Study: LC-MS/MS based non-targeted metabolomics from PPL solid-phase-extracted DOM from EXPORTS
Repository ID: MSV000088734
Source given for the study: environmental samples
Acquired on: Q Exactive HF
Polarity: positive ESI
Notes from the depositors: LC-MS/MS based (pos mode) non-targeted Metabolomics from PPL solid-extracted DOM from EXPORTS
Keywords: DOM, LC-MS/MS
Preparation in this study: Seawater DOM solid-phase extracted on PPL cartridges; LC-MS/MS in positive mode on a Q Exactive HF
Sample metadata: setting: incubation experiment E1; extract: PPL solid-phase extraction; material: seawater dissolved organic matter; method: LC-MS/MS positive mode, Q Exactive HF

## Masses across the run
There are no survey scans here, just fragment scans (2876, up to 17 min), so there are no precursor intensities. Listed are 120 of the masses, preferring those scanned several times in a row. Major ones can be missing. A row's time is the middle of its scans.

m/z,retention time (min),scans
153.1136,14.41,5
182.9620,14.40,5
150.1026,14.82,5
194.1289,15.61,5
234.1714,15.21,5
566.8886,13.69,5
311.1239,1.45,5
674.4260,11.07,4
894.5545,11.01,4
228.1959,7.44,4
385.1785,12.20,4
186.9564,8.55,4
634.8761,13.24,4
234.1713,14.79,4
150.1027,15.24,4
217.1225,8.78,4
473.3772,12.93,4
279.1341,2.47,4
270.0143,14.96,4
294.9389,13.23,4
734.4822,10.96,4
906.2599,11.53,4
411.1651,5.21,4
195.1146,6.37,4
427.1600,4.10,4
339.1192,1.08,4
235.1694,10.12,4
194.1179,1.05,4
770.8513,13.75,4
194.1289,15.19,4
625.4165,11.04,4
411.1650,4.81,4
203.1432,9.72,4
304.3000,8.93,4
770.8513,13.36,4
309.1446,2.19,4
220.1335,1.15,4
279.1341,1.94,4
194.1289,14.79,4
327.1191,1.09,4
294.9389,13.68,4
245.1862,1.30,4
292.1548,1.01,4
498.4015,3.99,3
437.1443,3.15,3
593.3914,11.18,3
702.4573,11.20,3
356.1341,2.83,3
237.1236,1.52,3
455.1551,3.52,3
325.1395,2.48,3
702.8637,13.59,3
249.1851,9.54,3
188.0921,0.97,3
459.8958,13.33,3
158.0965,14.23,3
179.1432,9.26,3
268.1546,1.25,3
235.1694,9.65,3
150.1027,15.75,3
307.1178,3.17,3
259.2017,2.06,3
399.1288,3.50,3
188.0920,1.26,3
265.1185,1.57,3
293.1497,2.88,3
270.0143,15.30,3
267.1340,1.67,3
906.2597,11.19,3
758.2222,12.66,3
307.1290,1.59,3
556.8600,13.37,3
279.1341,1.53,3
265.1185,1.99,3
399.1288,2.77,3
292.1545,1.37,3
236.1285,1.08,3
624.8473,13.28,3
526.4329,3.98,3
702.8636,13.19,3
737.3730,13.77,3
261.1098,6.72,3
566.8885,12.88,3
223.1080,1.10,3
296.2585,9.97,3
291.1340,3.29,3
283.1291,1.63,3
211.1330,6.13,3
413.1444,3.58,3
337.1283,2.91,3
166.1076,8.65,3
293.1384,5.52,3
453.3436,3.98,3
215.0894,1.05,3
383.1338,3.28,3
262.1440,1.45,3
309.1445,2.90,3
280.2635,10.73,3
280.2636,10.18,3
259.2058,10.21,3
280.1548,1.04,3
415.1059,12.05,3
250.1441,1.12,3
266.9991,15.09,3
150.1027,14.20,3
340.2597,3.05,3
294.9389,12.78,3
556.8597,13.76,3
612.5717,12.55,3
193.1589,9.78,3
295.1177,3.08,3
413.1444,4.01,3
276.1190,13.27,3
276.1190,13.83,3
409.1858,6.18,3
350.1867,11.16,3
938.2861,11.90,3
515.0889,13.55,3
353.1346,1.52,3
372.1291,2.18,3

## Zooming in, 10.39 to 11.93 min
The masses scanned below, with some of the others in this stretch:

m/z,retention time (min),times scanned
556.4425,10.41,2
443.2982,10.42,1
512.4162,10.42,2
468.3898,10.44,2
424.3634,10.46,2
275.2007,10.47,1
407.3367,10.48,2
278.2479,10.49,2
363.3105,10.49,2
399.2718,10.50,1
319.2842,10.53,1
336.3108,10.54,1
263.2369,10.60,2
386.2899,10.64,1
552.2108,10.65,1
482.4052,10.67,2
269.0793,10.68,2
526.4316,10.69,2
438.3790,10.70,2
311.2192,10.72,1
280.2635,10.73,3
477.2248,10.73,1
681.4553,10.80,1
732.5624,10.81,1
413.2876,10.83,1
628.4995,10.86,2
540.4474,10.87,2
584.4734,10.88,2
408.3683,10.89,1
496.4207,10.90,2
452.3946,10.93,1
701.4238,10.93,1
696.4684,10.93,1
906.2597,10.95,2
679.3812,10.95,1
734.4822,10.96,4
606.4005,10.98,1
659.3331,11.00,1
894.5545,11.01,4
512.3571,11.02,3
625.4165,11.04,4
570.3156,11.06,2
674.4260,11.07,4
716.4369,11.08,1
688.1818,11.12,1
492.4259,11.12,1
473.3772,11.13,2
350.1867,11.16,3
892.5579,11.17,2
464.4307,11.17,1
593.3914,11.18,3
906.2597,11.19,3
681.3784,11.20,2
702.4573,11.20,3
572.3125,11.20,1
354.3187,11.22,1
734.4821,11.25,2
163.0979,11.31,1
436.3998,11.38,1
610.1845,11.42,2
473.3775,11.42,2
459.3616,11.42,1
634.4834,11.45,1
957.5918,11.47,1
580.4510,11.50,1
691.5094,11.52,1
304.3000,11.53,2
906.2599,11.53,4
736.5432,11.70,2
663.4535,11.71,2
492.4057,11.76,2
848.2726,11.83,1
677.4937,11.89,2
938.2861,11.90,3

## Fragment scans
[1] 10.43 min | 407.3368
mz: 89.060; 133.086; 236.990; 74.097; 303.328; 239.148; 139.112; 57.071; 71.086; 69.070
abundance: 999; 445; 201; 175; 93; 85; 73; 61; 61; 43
Likely Laureth-5, CCCCCCCCCCCCOCCOCCOCCOCCOCCO or a close isomer (C22H46O6, [M+H]+). (p = 0.71). Class: Organooxygen compounds.
Peak assignments: 57.071 C4H9+; 69.070 C5H9+; 71.086 C5H11+; 139.112 C9H15O+

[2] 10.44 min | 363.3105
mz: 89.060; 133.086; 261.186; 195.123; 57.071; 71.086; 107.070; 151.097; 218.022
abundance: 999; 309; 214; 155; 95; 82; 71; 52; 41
[M+H]+ of C20H42O5; a weak lead is 3,6,9,12-Tetraoxatetracosan-1-ol, CCCCCCCCCCCCOCCOCCOCCOCCO or something close to it. (p = 0.62). Class: Organooxygen compounds.
Peak assignments: 57.071 C4H9+; 71.086 C5H11+; 107.070 C4H11O3+; 151.097 C6H15O4+; 195.123 C8H19O5+

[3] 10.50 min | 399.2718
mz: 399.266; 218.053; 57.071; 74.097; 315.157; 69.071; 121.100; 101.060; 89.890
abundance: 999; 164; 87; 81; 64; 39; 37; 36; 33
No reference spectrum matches. Formula: undetermined. Low-mass fragments fit 101.060 C5H9O2+, 74.097 C4H12N+, 57.071 C4H9+.

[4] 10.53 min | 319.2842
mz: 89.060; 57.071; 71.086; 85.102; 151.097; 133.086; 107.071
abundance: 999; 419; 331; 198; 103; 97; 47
[M+H]+ of Triethylene Glycol Monododecyl Ether (C18H38O4); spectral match. CCCCCCCCCCCCOCCOCCOCCO Branching and double-bond position are not determined by this spectrum.
Peak assignments: 57.071 C4H9+; 71.086 C5H11+; 85.102 C6H13+; 107.071 C4H11O3+; 151.097 C6H15O4+

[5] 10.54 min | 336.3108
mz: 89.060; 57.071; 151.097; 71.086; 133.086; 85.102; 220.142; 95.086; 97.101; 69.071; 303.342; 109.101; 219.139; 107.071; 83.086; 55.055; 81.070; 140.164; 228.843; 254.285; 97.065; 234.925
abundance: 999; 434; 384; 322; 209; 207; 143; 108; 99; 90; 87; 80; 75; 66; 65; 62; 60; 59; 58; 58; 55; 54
Appears at about the same time as scan 4, and the two masses fit one molecule, C18H38O4, as [M+H]+ there and [M+NH4]+ here. Likely Triethylene Glycol Monododecyl Ether, CCCCCCCCCCCCOCCOCCOCCO or a close isomer (C18H38O4, [M+NH4]+). (p = 0.76). Class: Organooxygen compounds.
Peak assignments: 55.055 C4H7+; 57.071 C4H9+; 69.071 C5H9+; 71.086 C5H11+; 81.070 C6H9+; 83.086 C6H11+; 85.102 C6H13+; 95.086 C7H11+; 97.065 C6H9O+; 97.101 C7H13+; 107.071 C4H11O3+; 109.101 C8H13+; 151.097 C6H15O4+; 254.285 C17H36N+

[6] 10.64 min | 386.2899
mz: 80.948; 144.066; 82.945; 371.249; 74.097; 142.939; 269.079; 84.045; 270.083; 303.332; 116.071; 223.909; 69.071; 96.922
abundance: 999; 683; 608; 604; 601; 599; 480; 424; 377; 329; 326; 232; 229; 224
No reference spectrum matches. Formula: undetermined. Low-mass fragments fit 144.066 C6H10NO3+, 116.071 C5H10NO2+, 84.045 C4H6NO+, 74.097 C4H12N+. Possible markers: 84.045 (glutamate or glutamine fragment).

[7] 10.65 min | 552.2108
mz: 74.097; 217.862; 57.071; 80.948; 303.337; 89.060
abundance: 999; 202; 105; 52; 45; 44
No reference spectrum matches. Candidate ion formulas, none certain: C25H35N3O9P+ 0.21. Low-mass fragments fit 74.097 C4H12N+, 57.071 C4H9+.

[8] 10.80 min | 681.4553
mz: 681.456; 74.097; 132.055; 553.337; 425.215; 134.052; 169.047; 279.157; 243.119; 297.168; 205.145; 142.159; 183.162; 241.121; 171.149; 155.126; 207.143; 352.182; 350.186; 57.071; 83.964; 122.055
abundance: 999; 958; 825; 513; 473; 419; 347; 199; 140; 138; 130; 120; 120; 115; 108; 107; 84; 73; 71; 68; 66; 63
C36H66NaO10+; most likely C36H66O10 as [M+Na]+. No structure assigned. Another ion of the same compound would help confirm this. (p = 0.89).
Peak assignments: 57.071 C4H9+; 169.047 C6H10NaO4+; 205.145 C10H21O4+; 279.157 C14H24NaO4+; 297.168 C14H26NaO5+; 425.215 C20H34NaO8+; 553.337 C28H50NaO9+; 681.456 precursor

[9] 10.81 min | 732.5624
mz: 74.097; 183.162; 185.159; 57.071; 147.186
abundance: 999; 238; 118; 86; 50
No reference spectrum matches. Candidate ion formulas, none certain: C40H78NO10+ 0.58. Top candidate: [M+H]+ of C40H77NO10. Under C40H78NO10+: peaks explained: 74.097 C4H12N+, 57.071 C4H9+.

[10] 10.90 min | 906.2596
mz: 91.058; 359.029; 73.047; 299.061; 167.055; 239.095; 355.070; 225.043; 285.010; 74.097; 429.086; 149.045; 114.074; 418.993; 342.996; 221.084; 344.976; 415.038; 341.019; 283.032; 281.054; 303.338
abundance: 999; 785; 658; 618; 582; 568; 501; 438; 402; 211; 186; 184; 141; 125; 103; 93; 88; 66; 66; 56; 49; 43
Reads as siloxane background ion. (p = 0.95)

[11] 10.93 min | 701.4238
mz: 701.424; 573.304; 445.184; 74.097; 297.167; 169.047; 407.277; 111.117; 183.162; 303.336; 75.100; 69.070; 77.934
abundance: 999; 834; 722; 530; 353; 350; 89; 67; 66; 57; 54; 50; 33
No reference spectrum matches. Formula: undetermined. Low-mass fragments fit 111.117 C8H15+, 74.097 C4H12N+, 69.070 C5H9+.

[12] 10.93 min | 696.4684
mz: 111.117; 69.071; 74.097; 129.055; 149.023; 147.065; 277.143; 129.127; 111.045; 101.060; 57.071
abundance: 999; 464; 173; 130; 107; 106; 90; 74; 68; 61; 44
Ion formula probably C38H66NO10+. (p = 0.51).
Peak assignments: 57.071 C4H9+; 69.071 C5H9+; 101.060 C5H9O2+; 111.045 C6H7O2+; 111.117 C8H15+; 129.055 C6H9O3+; 129.127 C8H17O+; 147.065 C6H11O4+; 149.023 C8H5O3+

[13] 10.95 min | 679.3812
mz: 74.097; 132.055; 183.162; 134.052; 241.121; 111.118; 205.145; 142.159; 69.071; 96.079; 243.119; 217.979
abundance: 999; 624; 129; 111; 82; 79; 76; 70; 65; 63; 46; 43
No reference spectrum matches. Formula: undetermined. Low-mass fragments fit 111.118 C8H15+, 74.097 C4H12N+.

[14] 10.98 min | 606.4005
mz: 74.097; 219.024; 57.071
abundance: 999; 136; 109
Ion formula probably C34H56NO8+. (p = 0.51).
Peak assignments: 57.071 C4H9+; 74.097 C4H12N+

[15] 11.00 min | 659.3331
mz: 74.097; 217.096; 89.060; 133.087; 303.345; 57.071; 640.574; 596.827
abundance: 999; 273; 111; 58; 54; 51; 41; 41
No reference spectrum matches. Formula: undetermined. Low-mass fragments fit 133.087 C6H13O3+, 89.060 C4H9O2+, 74.097 C4H12N+.

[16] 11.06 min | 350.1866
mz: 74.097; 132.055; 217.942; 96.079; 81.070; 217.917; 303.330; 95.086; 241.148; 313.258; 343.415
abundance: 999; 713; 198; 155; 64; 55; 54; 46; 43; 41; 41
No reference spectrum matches. Formula: undetermined. Low-mass fragments fit 81.070 C6H9+, 74.097 C4H12N+.

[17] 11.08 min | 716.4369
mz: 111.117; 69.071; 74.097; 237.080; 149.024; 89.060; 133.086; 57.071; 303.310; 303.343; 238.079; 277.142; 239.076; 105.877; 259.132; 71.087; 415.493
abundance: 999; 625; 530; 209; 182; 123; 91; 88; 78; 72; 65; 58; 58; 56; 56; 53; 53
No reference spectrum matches. Formula: undetermined. Low-mass fragments fit 149.024 C8H5O3+, 133.086 C6H13O3+, 111.117 C8H15+, 89.060 C4H9O2+, 74.097 C4H12N+, 69.071 C5H9+, 57.071 C4H9+. Possible markers: 149.024 (phthalate).

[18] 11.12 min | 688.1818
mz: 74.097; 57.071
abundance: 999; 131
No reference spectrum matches. Formula: undetermined. Low-mass fragments fit 74.097 C4H12N+, 57.071 C4H9+.

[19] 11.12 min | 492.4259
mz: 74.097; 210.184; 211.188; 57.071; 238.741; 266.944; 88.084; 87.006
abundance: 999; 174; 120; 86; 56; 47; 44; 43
Ion formula probably C27H58NO6+. Another ion of the same compound would help confirm this. (p = 0.61).
Peak assignments: 57.071 C4H9+; 74.097 C4H12N+

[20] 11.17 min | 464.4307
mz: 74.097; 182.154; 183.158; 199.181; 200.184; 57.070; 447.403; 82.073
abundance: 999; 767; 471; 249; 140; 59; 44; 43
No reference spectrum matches. Formula: undetermined. Low-mass fragments fit 74.097 C4H12N+, 57.070 C4H9+.

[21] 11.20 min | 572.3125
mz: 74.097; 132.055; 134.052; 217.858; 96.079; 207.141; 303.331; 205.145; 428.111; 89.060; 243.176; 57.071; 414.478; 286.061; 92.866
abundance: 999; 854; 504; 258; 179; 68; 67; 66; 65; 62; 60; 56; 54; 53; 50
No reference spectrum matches. Formula: undetermined. Low-mass fragments fit 89.060 C4H9O2+, 74.097 C4H12N+, 57.071 C4H9+.

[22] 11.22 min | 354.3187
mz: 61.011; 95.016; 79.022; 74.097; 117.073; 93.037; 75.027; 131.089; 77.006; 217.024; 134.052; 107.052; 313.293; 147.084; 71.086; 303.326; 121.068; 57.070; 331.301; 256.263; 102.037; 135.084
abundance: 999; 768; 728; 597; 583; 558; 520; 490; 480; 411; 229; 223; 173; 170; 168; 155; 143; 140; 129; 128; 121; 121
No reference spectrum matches. Formula: undetermined. Low-mass fragments fit 74.097 C4H12N+, 71.086 C5H11+, 57.070 C4H9+.

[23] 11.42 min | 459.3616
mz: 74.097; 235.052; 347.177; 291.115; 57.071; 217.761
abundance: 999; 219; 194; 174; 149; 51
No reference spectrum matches. Candidate ion formulas, none certain: C25H51N2O3S+ 0.08. Low-mass fragments fit 74.097 C4H12N+.

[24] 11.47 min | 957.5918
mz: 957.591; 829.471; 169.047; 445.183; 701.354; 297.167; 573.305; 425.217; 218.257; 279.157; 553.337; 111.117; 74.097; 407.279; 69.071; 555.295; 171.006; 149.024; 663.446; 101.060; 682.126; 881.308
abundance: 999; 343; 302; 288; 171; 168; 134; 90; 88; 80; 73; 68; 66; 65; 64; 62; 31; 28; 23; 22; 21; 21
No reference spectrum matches. Formula: undetermined. Low-mass fragments fit 111.117 C8H15+, 101.060 C5H9O2+, 74.097 C4H12N+, 69.071 C5H9+.

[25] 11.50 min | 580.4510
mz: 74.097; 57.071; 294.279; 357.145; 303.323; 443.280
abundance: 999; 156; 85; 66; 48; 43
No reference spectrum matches. Candidate ion formulas, none certain: C41H58NO+ 0.46. Low-mass fragments fit 74.097 C4H12N+, 57.071 C4H9+.

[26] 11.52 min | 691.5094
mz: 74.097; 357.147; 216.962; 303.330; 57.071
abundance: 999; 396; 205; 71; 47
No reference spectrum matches. Candidate ion formulas, none certain: C36H71N2O10+ 0.15. Low-mass fragments fit 74.097 C4H12N+.

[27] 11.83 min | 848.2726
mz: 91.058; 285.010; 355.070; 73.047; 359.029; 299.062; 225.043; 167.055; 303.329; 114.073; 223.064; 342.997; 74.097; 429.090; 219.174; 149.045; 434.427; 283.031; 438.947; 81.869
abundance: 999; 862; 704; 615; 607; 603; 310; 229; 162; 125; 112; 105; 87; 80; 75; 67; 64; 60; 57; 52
Reads as siloxane background ion. (p = 0.95)

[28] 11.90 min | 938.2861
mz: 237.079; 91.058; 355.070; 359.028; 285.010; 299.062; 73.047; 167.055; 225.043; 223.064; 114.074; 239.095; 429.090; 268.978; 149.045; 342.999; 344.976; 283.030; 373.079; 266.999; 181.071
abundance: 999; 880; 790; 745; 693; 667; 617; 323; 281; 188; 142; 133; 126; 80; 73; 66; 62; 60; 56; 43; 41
Reads as siloxane background ion. (p = 0.95)

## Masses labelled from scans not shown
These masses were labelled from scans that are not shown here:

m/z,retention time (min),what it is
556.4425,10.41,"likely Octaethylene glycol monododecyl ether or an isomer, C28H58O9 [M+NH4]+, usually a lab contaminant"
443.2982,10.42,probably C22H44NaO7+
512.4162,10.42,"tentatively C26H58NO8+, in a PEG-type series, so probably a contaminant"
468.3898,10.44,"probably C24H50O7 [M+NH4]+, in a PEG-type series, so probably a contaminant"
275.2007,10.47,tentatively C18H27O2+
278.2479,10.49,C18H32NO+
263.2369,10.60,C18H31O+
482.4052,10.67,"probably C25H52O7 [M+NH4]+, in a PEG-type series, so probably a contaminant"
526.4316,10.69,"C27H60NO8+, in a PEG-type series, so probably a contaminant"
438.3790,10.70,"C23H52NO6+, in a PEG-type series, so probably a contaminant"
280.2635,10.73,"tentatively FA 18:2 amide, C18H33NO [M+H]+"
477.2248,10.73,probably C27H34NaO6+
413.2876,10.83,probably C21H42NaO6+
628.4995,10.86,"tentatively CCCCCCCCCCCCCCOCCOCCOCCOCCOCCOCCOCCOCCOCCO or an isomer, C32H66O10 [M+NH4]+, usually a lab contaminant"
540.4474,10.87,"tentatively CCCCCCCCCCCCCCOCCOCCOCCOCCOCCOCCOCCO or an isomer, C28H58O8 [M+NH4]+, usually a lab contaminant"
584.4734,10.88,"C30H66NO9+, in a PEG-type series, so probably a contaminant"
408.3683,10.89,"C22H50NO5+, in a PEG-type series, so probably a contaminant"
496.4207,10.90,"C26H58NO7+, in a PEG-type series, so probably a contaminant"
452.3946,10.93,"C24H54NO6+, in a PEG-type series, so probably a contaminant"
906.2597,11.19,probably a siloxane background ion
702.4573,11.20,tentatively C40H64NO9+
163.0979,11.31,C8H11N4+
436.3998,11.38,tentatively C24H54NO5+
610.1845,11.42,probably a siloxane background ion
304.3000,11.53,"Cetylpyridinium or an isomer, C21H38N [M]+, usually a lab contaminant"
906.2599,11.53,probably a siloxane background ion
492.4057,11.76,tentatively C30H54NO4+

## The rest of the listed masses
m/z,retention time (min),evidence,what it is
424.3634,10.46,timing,"probably [M+NH4]+ of the molecule that gives 407.3367 (likely Laureth-5 or an isomer), usually a lab contaminant"
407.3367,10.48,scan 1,"likely Laureth-5 or an isomer, C22H46O6 [M+H]+, usually a lab contaminant"
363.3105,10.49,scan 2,"tentatively 3,6,9,12-Tetraoxatetracosan-1-ol or an isomer, C20H42O5 [M+H]+, usually a lab contaminant"
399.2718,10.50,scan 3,unassigned
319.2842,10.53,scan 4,"putatively Triethylene Glycol Monododecyl Ether or an isomer, C18H38O4 [M+H]+, usually a lab contaminant"
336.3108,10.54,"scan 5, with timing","probably [M+NH4]+ of the molecule that gives 319.2842 (putatively Triethylene Glycol Monododecyl Ether or an isomer), usually a lab contaminant"
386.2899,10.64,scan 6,unassigned
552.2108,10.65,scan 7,unassigned
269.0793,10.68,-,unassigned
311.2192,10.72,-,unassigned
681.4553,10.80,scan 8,probably C36H66O10 [M+Na]+
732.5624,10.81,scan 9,unassigned
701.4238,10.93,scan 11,unassigned
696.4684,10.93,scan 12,tentatively C38H66NO10+
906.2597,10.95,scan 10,probably a siloxane background ion
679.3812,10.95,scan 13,unassigned
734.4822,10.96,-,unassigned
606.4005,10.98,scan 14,tentatively C34H56NO8+
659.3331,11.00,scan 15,unassigned
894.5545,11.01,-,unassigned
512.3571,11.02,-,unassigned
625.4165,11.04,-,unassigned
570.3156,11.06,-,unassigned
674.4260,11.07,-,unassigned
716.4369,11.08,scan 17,unassigned
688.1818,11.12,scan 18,unassigned
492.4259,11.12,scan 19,tentatively C27H58NO6+
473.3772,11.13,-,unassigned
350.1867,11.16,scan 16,unassigned
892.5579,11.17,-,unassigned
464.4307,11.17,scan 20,unassigned
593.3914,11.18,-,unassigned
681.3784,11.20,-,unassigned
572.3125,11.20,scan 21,unassigned
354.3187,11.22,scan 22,unassigned
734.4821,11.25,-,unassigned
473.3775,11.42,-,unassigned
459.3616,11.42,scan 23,unassigned
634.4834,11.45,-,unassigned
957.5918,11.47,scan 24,unassigned
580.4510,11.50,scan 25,unassigned
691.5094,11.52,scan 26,unassigned
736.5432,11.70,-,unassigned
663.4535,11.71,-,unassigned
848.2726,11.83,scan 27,probably a siloxane background ion
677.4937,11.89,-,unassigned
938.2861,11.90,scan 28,probably a siloxane background ion

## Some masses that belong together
- At 10.48 min, 2 masses probably come from one molecule, likely Laureth-5 or an isomer (C22H46O6), usually a lab contaminant: 407.3367 [M+H]+ and 424.3634 [M+NH4]+.
- At 10.53 min, 2 masses probably come from one molecule, putatively Triethylene Glycol Monododecyl Ether or an isomer (C18H38O4), usually a lab contaminant: 319.2842 [M+H]+ and 336.3108 [M+NH4]+.